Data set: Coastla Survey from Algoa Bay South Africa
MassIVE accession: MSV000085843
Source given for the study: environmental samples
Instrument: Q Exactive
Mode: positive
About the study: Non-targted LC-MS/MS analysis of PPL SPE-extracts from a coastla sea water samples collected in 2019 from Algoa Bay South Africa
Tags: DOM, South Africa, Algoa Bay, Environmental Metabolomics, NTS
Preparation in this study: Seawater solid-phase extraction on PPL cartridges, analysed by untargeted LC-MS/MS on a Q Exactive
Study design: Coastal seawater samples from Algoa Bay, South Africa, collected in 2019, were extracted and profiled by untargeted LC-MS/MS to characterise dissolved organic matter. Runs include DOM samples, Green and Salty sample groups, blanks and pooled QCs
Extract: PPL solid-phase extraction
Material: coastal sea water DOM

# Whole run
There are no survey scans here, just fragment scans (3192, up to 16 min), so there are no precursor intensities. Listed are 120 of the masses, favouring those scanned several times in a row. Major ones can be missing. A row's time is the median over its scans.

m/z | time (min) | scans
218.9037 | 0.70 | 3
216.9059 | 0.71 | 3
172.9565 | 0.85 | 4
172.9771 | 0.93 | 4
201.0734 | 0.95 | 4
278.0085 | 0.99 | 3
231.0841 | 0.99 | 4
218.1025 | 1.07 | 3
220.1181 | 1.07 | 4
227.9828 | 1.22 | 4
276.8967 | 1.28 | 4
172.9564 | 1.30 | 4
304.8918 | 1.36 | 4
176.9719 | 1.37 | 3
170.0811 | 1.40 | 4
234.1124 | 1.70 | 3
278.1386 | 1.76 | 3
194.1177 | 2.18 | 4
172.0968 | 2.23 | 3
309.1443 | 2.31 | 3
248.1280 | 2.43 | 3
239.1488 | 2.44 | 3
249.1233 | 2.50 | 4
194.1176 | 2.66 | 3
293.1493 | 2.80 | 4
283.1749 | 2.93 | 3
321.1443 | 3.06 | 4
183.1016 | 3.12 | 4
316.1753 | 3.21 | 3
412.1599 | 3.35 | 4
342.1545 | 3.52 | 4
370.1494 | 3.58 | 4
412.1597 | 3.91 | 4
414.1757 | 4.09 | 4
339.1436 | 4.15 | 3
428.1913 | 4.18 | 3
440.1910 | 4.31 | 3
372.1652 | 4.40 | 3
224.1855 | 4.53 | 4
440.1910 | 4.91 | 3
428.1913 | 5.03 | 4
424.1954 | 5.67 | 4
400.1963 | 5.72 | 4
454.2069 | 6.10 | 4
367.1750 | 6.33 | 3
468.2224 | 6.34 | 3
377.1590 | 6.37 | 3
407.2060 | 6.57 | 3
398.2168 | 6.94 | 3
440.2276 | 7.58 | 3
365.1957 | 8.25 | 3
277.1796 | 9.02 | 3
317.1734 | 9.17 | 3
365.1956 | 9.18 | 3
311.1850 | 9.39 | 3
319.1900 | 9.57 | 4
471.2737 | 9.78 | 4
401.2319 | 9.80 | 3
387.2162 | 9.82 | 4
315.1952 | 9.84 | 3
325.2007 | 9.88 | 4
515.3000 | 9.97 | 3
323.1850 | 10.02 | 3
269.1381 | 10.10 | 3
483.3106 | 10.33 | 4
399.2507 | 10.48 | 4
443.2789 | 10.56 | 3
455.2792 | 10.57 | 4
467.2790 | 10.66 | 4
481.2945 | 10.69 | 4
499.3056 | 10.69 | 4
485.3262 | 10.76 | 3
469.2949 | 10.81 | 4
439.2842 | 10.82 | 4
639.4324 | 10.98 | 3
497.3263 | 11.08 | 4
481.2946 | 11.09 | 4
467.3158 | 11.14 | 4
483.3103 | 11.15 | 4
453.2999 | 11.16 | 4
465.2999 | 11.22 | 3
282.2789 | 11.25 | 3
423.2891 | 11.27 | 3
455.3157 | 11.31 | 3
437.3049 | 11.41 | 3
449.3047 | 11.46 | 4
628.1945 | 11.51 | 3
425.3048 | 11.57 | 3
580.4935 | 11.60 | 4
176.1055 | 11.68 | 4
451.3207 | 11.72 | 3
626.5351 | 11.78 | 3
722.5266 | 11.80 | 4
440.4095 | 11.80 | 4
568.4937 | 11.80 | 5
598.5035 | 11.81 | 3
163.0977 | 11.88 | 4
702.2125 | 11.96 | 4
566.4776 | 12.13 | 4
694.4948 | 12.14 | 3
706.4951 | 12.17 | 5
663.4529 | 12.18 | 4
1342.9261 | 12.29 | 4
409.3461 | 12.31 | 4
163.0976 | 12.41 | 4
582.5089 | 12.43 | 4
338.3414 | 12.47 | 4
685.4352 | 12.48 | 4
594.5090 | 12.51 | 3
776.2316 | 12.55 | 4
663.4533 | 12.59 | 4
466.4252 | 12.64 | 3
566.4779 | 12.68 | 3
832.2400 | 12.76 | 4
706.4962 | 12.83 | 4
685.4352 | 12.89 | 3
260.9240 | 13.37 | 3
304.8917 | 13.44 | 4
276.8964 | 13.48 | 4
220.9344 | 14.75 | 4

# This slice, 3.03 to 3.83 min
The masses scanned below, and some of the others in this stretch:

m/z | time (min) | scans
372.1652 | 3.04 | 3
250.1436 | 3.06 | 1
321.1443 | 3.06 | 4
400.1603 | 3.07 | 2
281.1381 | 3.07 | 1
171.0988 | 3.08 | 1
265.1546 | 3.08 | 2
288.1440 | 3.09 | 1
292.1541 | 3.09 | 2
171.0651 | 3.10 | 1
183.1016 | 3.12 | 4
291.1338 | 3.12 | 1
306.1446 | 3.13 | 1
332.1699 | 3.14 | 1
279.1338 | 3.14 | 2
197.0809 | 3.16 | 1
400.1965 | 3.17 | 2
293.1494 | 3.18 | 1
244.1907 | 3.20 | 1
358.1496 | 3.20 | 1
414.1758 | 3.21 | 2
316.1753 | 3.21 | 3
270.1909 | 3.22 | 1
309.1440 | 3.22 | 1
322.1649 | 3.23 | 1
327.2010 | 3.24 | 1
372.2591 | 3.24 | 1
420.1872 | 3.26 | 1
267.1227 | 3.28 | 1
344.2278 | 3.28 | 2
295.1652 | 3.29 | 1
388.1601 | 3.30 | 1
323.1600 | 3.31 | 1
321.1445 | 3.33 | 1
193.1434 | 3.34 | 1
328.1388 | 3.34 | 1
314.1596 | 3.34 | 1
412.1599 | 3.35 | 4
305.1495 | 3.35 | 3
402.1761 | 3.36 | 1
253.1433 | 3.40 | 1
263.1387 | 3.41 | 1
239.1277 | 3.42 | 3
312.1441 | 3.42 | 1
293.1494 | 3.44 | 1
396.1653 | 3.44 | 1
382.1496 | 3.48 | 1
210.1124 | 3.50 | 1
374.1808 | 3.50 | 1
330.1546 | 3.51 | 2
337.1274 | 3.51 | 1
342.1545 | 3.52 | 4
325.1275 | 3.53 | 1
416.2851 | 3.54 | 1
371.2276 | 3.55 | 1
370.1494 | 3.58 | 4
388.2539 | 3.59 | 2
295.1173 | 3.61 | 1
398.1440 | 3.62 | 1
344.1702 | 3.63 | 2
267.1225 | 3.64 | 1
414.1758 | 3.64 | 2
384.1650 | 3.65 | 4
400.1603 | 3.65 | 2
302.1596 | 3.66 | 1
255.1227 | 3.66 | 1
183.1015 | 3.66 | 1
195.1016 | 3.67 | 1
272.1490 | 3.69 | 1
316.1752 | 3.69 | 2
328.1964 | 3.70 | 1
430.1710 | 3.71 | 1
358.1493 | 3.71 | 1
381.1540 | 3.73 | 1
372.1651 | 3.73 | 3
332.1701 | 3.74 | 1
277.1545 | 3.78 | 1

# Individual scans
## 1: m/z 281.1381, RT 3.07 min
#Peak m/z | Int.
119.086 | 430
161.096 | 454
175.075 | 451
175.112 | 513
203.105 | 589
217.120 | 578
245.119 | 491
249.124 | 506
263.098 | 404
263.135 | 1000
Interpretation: Likely formula C15H20O5 ([M+H]+, ion C15H21O5+). Confidence 0.88.
Peak formulas, by exact mass: 119.086 C9H11+ (loss of C6H10O5) | 175.075 C11H11O2+ (loss of C4H10O3)

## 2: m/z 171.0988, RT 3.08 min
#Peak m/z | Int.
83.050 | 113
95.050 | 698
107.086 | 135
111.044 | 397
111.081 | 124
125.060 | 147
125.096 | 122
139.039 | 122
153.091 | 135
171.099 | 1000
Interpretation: Fragments with one fitting formula: 125.060 C7H9O2+, 111.044 C6H7O2+, 95.050 C6H7O+.

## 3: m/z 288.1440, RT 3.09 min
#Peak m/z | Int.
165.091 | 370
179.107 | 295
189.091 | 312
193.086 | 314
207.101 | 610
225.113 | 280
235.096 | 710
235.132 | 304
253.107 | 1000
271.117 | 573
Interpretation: The ion is C13H22NO6+. Confidence 1.00.
Peak formulas, by exact mass: 165.091 C10H13O2+ (loss of C3H9NO4) | 179.107 C11H15O2+ (loss of C2H7NO4) | 189.091 C12H13O2+ | 193.086 C11H13O3+ | 207.101 C12H15O3+ | 225.113 C12H17O4+ (loss of CH5NO2) | 235.096 C13H15O4+ (loss of 2 H2O + NH3) | 253.107 C13H17O5+ (loss of H2O + NH3) | 271.117 C13H19O6+ (loss of NH3)

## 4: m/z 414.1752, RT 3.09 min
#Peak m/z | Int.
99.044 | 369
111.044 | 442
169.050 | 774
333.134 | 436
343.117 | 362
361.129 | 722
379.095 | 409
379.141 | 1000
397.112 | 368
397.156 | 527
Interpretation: Ion formula probably C19H28NO9+. Confidence 0.80.
Peak formulas, by exact mass: 99.044 C5H7O2+ | 111.044 C6H7O2+ | 169.050 C8H9O4+ | 333.134 C18H21O6+ | 343.117 C19H19O6+ | 361.129 C19H21O7+ (loss of 2 H2O + NH3)

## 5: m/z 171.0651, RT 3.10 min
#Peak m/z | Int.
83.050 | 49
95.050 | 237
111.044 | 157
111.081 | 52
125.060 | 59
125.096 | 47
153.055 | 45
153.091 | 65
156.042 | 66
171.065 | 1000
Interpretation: Likely formula C8H10O4 ([M+H]+, ion C8H11O4+). Confidence 0.80.
Peak formulas, by exact mass: 83.050 C5H7O+ (loss of C3H4O3) | 95.050 C6H7O+ (loss of C2H4O3) | 111.044 C6H7O2+ (loss of C2H4O2) | 125.060 C7H9O2+ (loss of CH2O2) | 153.055 C8H9O3+ (loss of H2O) | 156.042 C7H8O4+• | 171.065 precursor

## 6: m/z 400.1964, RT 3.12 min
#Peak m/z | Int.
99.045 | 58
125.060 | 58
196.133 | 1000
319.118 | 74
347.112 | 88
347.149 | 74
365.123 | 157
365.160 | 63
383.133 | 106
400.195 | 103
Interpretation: Formula candidates: C19H30NO8+, score 0.49. Fragments with one fitting formula: 125.060 C7H9O2+.

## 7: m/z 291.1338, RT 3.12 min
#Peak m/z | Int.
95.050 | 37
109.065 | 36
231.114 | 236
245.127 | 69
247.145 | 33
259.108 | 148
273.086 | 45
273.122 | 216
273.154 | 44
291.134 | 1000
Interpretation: The ion is C15H19N2O4+. Confidence 0.99.
Peak formulas, by exact mass: 95.050 C6H7O+ (loss of C9H12N2O3) | 109.065 C7H9O+ (loss of C8H10N2O3) | 247.145 C14H19N2O2+ (loss of CO2) | 259.108 C14H15N2O3+ (loss of CH4O) | 273.122 C15H17N2O3+ (loss of H2O) | 291.134 precursor

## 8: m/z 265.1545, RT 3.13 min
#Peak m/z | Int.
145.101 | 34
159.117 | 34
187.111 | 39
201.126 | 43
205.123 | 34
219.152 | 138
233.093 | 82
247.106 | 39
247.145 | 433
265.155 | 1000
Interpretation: The ion is C14H21N2O3+. This scan alone may not settle the call.

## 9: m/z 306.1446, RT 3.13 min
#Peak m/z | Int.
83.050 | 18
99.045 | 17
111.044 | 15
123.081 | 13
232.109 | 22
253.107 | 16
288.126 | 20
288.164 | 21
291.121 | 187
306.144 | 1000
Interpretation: Ion formula probably C15H20N3O4+. This scan alone may not settle the call. Confidence 0.83.
Peak formulas, by exact mass: 83.050 C5H7O+ | 99.045 C5H7O2+ | 111.044 C6H7O2+ (loss of C9H13N3O2) | 232.109 C14H16O3+• | 291.121 C14H17N3O4+• | 306.144 precursor

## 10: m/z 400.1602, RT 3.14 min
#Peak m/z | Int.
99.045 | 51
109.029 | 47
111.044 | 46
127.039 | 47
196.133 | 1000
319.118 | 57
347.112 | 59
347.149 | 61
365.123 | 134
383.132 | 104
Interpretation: Ion formula probably C18H26NO9+. This scan alone may not settle the call. Confidence 0.71.
Peak formulas, by exact mass: 99.045 C5H7O2+ | 109.029 C6H5O2+ | 111.044 C6H7O2+ | 127.039 C6H7O3+ | 196.133 C11H18NO2+ | 319.118 C17H19O6+ | 347.112 C18H19O7+ (loss of 2 H2O + NH3) | 365.123 C18H21O8+ (loss of H2O + NH3)

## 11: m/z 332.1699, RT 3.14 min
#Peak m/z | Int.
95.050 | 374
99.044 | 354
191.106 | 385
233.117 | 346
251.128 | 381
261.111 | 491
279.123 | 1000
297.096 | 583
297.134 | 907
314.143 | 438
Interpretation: Likely formula C15H22O7 ([M+NH4]+, ion C15H26NO7+). Confidence 0.95.
Peak formulas, by exact mass: 95.050 C6H7O+ | 99.044 C5H7O2+ | 191.106 C12H15O2+ | 233.117 C14H17O3+ | 251.128 C14H19O4+ | 261.111 C15H17O4+ | 279.123 C15H19O5+ (loss of 2 H2O + NH3) | 297.134 C15H21O6+ (loss of H2O + NH3)

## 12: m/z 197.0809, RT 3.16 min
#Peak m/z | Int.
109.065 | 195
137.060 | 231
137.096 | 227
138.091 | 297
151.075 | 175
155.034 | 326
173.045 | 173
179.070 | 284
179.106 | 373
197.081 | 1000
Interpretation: Ion formula probably C10H13O4+. Confidence 0.85.
Peak formulas, by exact mass: 109.065 C7H9O+ (loss of C3H4O3) | 137.060 C8H9O2+ (loss of C2H4O2) | 151.075 C9H11O2+ (loss of CH2O2) | 155.034 C7H7O4+ (loss of C3H6) | 179.070 C10H11O3+ (loss of H2O) | 197.081 precursor
Ranked candidates for C10H12O4 [M+H]+: Cantharidin, CC12C(=O)OC(=O)C1(C)C1CCC2O1: 0.24 | CC12CCC(C(=O)O1)C21CCC(=O)O1: 0.06 | CC1=C2C(O)OC(=O)C2(C)CCC1=O: 0.05 | other: 0.65

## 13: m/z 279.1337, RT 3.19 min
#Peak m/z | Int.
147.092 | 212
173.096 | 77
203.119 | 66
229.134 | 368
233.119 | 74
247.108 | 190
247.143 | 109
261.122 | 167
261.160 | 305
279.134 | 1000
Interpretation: The ion is C14H19N2O4+. This scan alone may not settle the call.

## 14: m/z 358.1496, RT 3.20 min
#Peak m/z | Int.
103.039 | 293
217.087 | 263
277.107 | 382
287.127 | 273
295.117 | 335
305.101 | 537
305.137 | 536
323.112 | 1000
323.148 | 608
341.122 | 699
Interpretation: Likely formula C16H20O8 ([M+NH4]+, ion C16H24NO8+). Confidence 0.95.
Peak formulas, by exact mass: 103.039 C4H7O3+ | 217.087 C13H13O3+ | 277.107 C15H17O5+ | 295.117 C15H19O6+ (loss of CH5NO2) | 305.101 C16H17O6+ (loss of 2 H2O + NH3) | 323.112 C16H19O7+ (loss of H2O + NH3)

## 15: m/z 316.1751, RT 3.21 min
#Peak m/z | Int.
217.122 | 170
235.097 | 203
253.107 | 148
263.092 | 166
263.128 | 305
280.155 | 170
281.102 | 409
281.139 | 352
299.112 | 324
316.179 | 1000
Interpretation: Mass differences fit H2O + NH3 to 281.139, 2 H2O to 280.155.

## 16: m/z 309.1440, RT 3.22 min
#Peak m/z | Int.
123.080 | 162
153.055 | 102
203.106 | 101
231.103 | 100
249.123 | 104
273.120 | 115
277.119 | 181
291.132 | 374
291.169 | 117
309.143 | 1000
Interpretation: Mass differences fit CH4O to 277.119, C2H4O2 to 249.123. Fragments with one fitting formula: 153.055 C8H9O3+.

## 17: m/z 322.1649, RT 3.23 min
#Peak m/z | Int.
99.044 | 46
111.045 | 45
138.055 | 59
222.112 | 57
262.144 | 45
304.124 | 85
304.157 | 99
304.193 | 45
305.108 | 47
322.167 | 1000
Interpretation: Ion formula probably C17H24NO5+. Confidence 0.57.
Peak formulas, by exact mass: 99.044 C5H7O2+ | 111.045 C6H7O2+ | 138.055 C7H8NO2+ (loss of C10H16O3) | 222.112 C12H16NO3+ (loss of C5H8O2) | 262.144 C15H20NO3+ (loss of C2H4O2) | 322.167 precursor

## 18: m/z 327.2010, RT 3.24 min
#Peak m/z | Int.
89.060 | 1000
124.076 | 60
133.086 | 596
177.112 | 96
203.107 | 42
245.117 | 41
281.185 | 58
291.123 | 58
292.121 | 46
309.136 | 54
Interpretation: [M+H]+ of C14H30O8; a weak lead is heptaethylene glycol, OCCOCCOCCOCCOCCOCCOCCO or something close to it. Confidence 0.68.
Peak formulas, by exact mass: 89.060 C4H9O2+ | 177.112 C8H17O4+ (loss of C6H14O4)
Ranked candidates for C14H30O8 [M+H]+: heptaethylene glycol, OCCOCCOCCOCCOCCOCCOCCO: 0.13 | other: 0.87

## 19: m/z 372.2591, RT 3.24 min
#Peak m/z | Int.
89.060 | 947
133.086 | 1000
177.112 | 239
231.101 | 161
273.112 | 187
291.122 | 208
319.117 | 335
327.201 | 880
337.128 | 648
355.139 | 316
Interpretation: Likely formula C16H34O8 ([M+NH4]+, ion C16H38NO8+). This scan alone may not settle the call. Confidence 0.77.
Peak formulas, by exact mass: 89.060 C4H9O2+ | 177.112 C8H17O4+ | 327.201 C14H31O8+ (loss of C2H7N)
Ranked candidates for C16H34O8 [M+NH4]+: CCOCCOCCOCCOCCOCCOCCOCCO: 0.10 | other: 0.90

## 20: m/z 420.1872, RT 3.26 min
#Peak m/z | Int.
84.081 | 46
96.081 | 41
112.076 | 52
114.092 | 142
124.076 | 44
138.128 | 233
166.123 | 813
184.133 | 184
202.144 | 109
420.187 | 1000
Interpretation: Formula candidates: C18H30NO10+, score 0.34. Fragments with one fitting formula: 166.123 C10H16NO+, 138.128 C9H16N+, 124.076 C7H10NO+, 114.092 C6H12NO+, 112.076 C6H10NO+, 96.081 C6H10N+, 84.081 C5H10N+.

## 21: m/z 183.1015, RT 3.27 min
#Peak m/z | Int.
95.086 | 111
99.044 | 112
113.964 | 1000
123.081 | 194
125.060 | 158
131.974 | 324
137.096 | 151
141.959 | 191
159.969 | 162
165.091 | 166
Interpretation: Likely formula C10H14O3 ([M+H]+, ion C10H15O3+). Much of the strong signal is not assigned to this ion.

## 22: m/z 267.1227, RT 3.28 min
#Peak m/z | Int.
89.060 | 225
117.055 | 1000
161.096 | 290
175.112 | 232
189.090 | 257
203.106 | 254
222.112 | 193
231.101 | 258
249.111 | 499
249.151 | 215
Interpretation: Likely formula C14H18O5 ([M+H]+, ion C14H19O5+). Confidence 0.83.
Peak formulas, by exact mass: 89.060 C4H9O2+ (loss of C10H10O3) | 117.055 C5H9O3+ (loss of C9H10O2) | 189.090 C12H13O2+ (loss of C2H6O3) | 203.106 C13H15O2+ (loss of CH2O2 + H2O) | 231.101 C14H15O3+ (loss of 2 H2O) | 249.111 C14H17O4+ (loss of H2O)

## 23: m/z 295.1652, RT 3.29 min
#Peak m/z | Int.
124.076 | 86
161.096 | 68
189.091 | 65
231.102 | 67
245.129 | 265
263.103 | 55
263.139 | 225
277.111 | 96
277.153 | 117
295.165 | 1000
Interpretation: Ion formula probably C15H23N2O4+. This scan alone may not settle the call. Confidence 0.79.
Peak formulas, by exact mass: 124.076 C7H10NO+ (loss of C8H13NO3) | 189.091 C12H13O2+ (loss of C3H10N2O2) | 231.102 C14H15O3+ | 245.129 C14H17N2O2+ | 263.139 C14H19N2O3+ (loss of CH4O) | 295.165 precursor

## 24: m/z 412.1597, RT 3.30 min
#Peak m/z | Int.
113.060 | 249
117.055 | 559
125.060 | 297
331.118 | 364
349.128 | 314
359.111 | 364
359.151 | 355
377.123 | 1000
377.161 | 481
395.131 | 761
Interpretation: Mass differences fit H2O + NH3 to 377.123. Fragments with one fitting formula: 125.060 C7H9O2+, 117.055 C5H9O3+, 113.060 C6H9O2+.

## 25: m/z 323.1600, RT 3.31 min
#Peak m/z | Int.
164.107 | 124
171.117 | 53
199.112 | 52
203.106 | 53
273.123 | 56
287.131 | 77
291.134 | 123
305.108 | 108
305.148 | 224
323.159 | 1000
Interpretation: Ion formula probably C16H23N2O5+. Confidence 0.58.
Peak formulas, by exact mass: 164.107 C10H14NO+ (loss of C6H9NO4) | 171.117 C13H15+ (loss of C3H8N2O5) | 199.112 C14H15O+ (loss of C2H8N2O4) | 203.106 C13H15O2+ (loss of C3H8N2O3) | 273.123 C15H17N2O3+ | 291.134 C15H19N2O4+ (loss of CH4O) | 323.159 precursor

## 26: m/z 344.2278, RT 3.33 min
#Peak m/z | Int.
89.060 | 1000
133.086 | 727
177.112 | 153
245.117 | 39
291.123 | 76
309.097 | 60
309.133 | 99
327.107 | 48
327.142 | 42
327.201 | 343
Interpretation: Appears at about the same time as scan 18, and together they fit one molecule, C14H30O8, as [M+H]+ there and [M+NH4]+ here. [M+NH4]+ of C14H30O8; probably heptaethylene glycol, OCCOCCOCCOCCOCCOCCOCCO or a near isomer. Confidence 0.89.
Peak formulas, by exact mass: 89.060 C4H9O2+ | 177.112 C8H17O4+ | 327.201 C14H31O8+ (loss of NH3)
Ranked candidates for C14H30O8 [M+NH4]+: heptaethylene glycol, OCCOCCOCCOCCOCCOCCOCCO: 0.14 | other: 0.86

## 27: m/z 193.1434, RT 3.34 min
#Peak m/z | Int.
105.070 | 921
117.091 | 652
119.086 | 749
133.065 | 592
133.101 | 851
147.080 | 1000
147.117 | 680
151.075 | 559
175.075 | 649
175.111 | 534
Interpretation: Fragments with one fitting formula: 117.091 C6H13O2+.

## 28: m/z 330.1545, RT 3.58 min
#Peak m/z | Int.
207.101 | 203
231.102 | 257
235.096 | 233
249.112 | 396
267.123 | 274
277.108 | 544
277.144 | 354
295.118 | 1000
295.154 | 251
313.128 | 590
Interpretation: Likely formula C15H20O7 ([M+NH4]+, ion C15H24NO7+). Confidence 0.97.
Peak formulas, by exact mass: 207.101 C12H15O3+ (loss of C3H9NO4) | 231.102 C14H15O3+ | 235.096 C13H15O4+ | 249.112 C14H17O4+ | 267.123 C14H19O5+ (loss of CH5NO2) | 277.108 C15H17O5+ (loss of 2 H2O + NH3) | 295.118 C15H19O6+ (loss of H2O + NH3) | 313.128 C15H21O7+ (loss of NH3)

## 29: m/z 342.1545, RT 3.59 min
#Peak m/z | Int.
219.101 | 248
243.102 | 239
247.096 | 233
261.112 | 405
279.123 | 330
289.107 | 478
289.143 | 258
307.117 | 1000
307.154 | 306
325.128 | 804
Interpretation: Likely formula C16H20O7 ([M+NH4]+, ion C16H24NO7+). Confidence 0.95.
Peak formulas, by exact mass: 219.101 C13H15O3+ (loss of C3H9NO4) | 243.102 C15H15O3+ | 247.096 C14H15O4+ | 261.112 C15H17O4+ | 279.123 C15H19O5+ (loss of CH5NO2) | 289.107 C16H17O5+ (loss of 2 H2O + NH3) | 307.117 C16H19O6+ (loss of H2O + NH3) | 325.128 C16H21O7+ (loss of NH3)

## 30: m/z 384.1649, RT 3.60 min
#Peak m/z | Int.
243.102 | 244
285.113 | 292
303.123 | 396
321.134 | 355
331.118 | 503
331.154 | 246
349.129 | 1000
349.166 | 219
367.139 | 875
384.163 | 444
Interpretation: The ion is C18H26NO8+. Confidence 1.00.
Peak formulas, by exact mass: 243.102 C15H15O3+ | 285.113 C17H17O4+ | 303.123 C17H19O5+ | 321.134 C17H21O6+ (loss of CH5NO2) | 331.118 C18H19O6+ (loss of 2 H2O + NH3) | 349.129 C18H21O7+ (loss of H2O + NH3) | 367.139 C18H23O8+ (loss of NH3) | 384.163 precursor

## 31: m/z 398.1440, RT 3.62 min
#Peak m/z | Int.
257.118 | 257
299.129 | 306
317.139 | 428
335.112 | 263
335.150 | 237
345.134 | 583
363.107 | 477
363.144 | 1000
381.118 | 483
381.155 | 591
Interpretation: The ion is C18H24NO9+. Confidence 0.95.
Peak formulas, by exact mass: 257.118 C16H17O3+ (loss of C2H7NO6) | 335.112 C17H19O7+ (loss of CH5NO2) | 363.107 C18H19O8+ (loss of H2O + NH3) | 381.118 C18H21O9+ (loss of NH3)

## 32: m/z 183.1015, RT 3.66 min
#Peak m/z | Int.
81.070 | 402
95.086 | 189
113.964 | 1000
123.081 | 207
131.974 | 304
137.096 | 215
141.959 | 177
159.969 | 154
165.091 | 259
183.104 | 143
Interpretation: Likely formula C10H14O3 ([M+H]+, ion C10H15O3+).

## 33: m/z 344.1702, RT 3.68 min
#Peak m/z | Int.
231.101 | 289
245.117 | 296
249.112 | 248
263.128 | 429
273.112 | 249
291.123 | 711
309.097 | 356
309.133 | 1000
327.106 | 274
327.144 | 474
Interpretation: The ion is C16H26NO7+. Confidence 1.00.
Peak formulas, by exact mass: 231.101 C14H15O3+ | 245.117 C15H17O3+ | 249.112 C14H17O4+ | 263.128 C15H19O4+ | 273.112 C16H17O4+ | 291.123 C16H19O5+ (loss of 2 H2O + NH3) | 309.133 C16H21O6+ (loss of H2O + NH3) | 327.144 C16H23O7+ (loss of NH3)

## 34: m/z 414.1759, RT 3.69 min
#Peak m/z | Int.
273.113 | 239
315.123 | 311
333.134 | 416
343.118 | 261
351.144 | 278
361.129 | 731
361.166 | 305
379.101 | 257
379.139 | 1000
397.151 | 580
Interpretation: Likely formula C19H24O9 ([M+NH4]+, ion C19H28NO9+). Confidence 0.95.
Peak formulas, by exact mass: 273.113 C16H17O4+ | 315.123 C18H19O5+ | 333.134 C18H21O6+ | 343.118 C19H19O6+ | 351.144 C18H23O7+ (loss of CH5NO2) | 361.129 C19H21O7+ (loss of 2 H2O + NH3) | 379.139 C19H23O8+ (loss of H2O + NH3)

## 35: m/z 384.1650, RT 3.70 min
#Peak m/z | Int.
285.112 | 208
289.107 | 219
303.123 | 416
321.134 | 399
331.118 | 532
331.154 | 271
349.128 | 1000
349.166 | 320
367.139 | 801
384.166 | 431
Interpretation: The ion is C18H26NO8+. Confidence 1.00.
Peak formulas, by exact mass: 285.112 C17H17O4+ | 289.107 C16H17O5+ | 303.123 C17H19O5+ | 321.134 C17H21O6+ (loss of CH5NO2) | 331.118 C18H19O6+ (loss of 2 H2O + NH3) | 349.128 C18H21O7+ (loss of H2O + NH3) | 367.139 C18H23O8+ (loss of NH3) | 384.166 precursor

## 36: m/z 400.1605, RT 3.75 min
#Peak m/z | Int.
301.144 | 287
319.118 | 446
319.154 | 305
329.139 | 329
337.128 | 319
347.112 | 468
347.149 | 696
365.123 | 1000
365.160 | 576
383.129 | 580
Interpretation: Likely formula C18H22O9 ([M+NH4]+, ion C18H26NO9+). Confidence 0.94.
Peak formulas, by exact mass: 319.118 C17H19O6+ | 337.128 C17H21O7+ (loss of CH5NO2) | 347.112 C18H19O7+ (loss of 2 H2O + NH3) | 365.123 C18H21O8+ (loss of H2O + NH3)

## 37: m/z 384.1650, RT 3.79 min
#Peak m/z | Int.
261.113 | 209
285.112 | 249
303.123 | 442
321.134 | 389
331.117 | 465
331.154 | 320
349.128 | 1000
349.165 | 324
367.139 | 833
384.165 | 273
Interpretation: Likely formula C18H22O8 ([M+NH4]+, ion C18H26NO8+). Confidence 0.96.
Peak formulas, by exact mass: 261.113 C15H17O4+ (loss of C3H9NO4) | 285.112 C17H17O4+ | 303.123 C17H19O5+ | 321.134 C17H21O6+ (loss of CH5NO2) | 331.117 C18H19O6+ (loss of 2 H2O + NH3) | 349.128 C18H21O7+ (loss of H2O + NH3) | 367.139 C18H23O8+ (loss of NH3) | 384.165 precursor

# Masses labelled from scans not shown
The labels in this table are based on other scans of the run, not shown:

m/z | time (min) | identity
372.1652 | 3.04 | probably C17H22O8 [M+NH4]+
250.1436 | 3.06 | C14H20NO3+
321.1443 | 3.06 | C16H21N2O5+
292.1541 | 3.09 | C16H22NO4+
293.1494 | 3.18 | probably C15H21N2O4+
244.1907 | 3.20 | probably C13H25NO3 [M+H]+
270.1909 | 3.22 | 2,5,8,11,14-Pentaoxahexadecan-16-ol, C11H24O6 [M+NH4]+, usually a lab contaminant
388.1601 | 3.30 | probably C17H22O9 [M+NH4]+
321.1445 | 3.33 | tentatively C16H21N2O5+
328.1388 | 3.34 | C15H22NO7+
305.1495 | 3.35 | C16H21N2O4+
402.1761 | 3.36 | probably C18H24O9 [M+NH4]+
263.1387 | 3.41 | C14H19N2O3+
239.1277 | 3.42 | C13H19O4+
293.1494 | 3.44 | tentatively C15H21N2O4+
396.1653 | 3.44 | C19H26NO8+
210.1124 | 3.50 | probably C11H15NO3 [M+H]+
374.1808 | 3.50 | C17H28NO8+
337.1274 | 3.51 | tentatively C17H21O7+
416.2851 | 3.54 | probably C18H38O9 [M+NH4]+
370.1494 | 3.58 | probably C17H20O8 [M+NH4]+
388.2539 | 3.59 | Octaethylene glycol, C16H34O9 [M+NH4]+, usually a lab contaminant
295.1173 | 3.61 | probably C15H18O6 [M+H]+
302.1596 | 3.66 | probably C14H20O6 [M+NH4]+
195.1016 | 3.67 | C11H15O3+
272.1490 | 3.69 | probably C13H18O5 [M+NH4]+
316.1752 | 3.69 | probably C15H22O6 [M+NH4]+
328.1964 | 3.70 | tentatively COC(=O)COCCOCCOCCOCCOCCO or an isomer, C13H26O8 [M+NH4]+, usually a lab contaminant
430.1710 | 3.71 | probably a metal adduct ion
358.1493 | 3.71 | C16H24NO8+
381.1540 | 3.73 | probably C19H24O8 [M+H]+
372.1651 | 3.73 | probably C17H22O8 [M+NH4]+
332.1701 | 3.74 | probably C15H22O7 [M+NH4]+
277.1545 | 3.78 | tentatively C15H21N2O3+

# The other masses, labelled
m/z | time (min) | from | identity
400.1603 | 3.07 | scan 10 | tentatively C18H26NO9+
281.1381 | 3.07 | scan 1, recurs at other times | probably C15H20O5 [M+H]+ (perhaps background, or a peak's tail)
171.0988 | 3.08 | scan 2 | unknown
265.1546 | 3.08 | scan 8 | probably C14H21N2O3+
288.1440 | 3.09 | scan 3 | C13H22NO6+
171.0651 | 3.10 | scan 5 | probably C8H10O4 [M+H]+
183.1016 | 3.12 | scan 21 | probably C10H14O3 [M+H]+ (the spectrum may be mixed)
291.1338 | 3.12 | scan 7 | C15H19N2O4+
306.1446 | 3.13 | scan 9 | tentatively C15H20N3O4+
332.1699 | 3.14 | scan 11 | probably C15H22O7 [M+NH4]+
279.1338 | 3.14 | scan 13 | probably C14H19N2O4+
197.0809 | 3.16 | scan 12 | tentatively C10H13O4+
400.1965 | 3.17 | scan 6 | unknown
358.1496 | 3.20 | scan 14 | probably C16H20O8 [M+NH4]+
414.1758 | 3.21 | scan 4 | tentatively C19H28NO9+
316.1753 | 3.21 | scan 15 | unknown
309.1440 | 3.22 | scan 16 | unknown
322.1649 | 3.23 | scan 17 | tentatively C17H24NO5+
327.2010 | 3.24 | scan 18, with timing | probably [M+H]+ of the molecule that gives 344.2278 (likely heptaethylene glycol or an isomer), usually a lab contaminant
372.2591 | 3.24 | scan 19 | probably C16H34O8 [M+NH4]+
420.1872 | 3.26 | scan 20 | unknown
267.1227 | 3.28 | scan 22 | probably C14H18O5 [M+H]+
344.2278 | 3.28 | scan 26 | likely heptaethylene glycol or an isomer, C14H30O8 [M+NH4]+, usually a lab contaminant
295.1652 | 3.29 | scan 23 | tentatively C15H23N2O4+
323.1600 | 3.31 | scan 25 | tentatively C16H23N2O5+
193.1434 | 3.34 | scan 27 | unknown
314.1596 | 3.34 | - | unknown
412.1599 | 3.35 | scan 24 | unknown
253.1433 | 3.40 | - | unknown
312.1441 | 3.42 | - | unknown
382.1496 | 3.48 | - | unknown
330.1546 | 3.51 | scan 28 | probably C15H20O7 [M+NH4]+
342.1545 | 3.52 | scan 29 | probably C16H20O7 [M+NH4]+
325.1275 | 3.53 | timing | probably [M+H]+ of the molecule that gives 342.1545 (C16H20O7)
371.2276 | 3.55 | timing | probably [M+H]+ of the molecule that gives 388.2539 (Octaethylene glycol), usually a lab contaminant
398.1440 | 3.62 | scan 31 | C18H24NO9+
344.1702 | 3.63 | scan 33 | C16H26NO7+
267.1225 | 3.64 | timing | probably [M+H-H2O]+ of the molecule that gives 302.1596 (C14H20O6)
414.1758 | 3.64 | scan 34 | probably C19H24O9 [M+NH4]+
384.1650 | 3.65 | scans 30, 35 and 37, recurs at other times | probably C18H22O8 [M+NH4]+ (perhaps background, or a peak's tail)
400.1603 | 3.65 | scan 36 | probably C18H22O9 [M+NH4]+
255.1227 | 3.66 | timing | probably [M+H]+ of the molecule that gives 272.1490 (C13H18O5)
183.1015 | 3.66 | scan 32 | probably C10H14O3 [M+H]+

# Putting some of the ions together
- At 3.28 min, 2 masses probably come from one molecule, likely heptaethylene glycol or an isomer (C14H30O8), usually a lab contaminant: 344.2278 [M+NH4]+ and 327.2010 [M+H]+.
- At 3.52 min, 2 masses probably come from one molecule, C16H20O7: 342.1545 [M+NH4]+ and 325.1275 [M+H]+.
- At 3.59 min, 2 masses probably come from one molecule, Octaethylene glycol (C16H34O9), usually a lab contaminant: 388.2539 [M+NH4]+ and 371.2276 [M+H]+.
- At 3.66 min, 2 masses probably come from one molecule, C14H20O6: 302.1596 [M+NH4]+ and 267.1225 [M+H-H2O]+.
- At 3.69 min, 2 masses probably come from one molecule, C13H18O5: 272.1490 [M+NH4]+ and 255.1227 [M+H]+.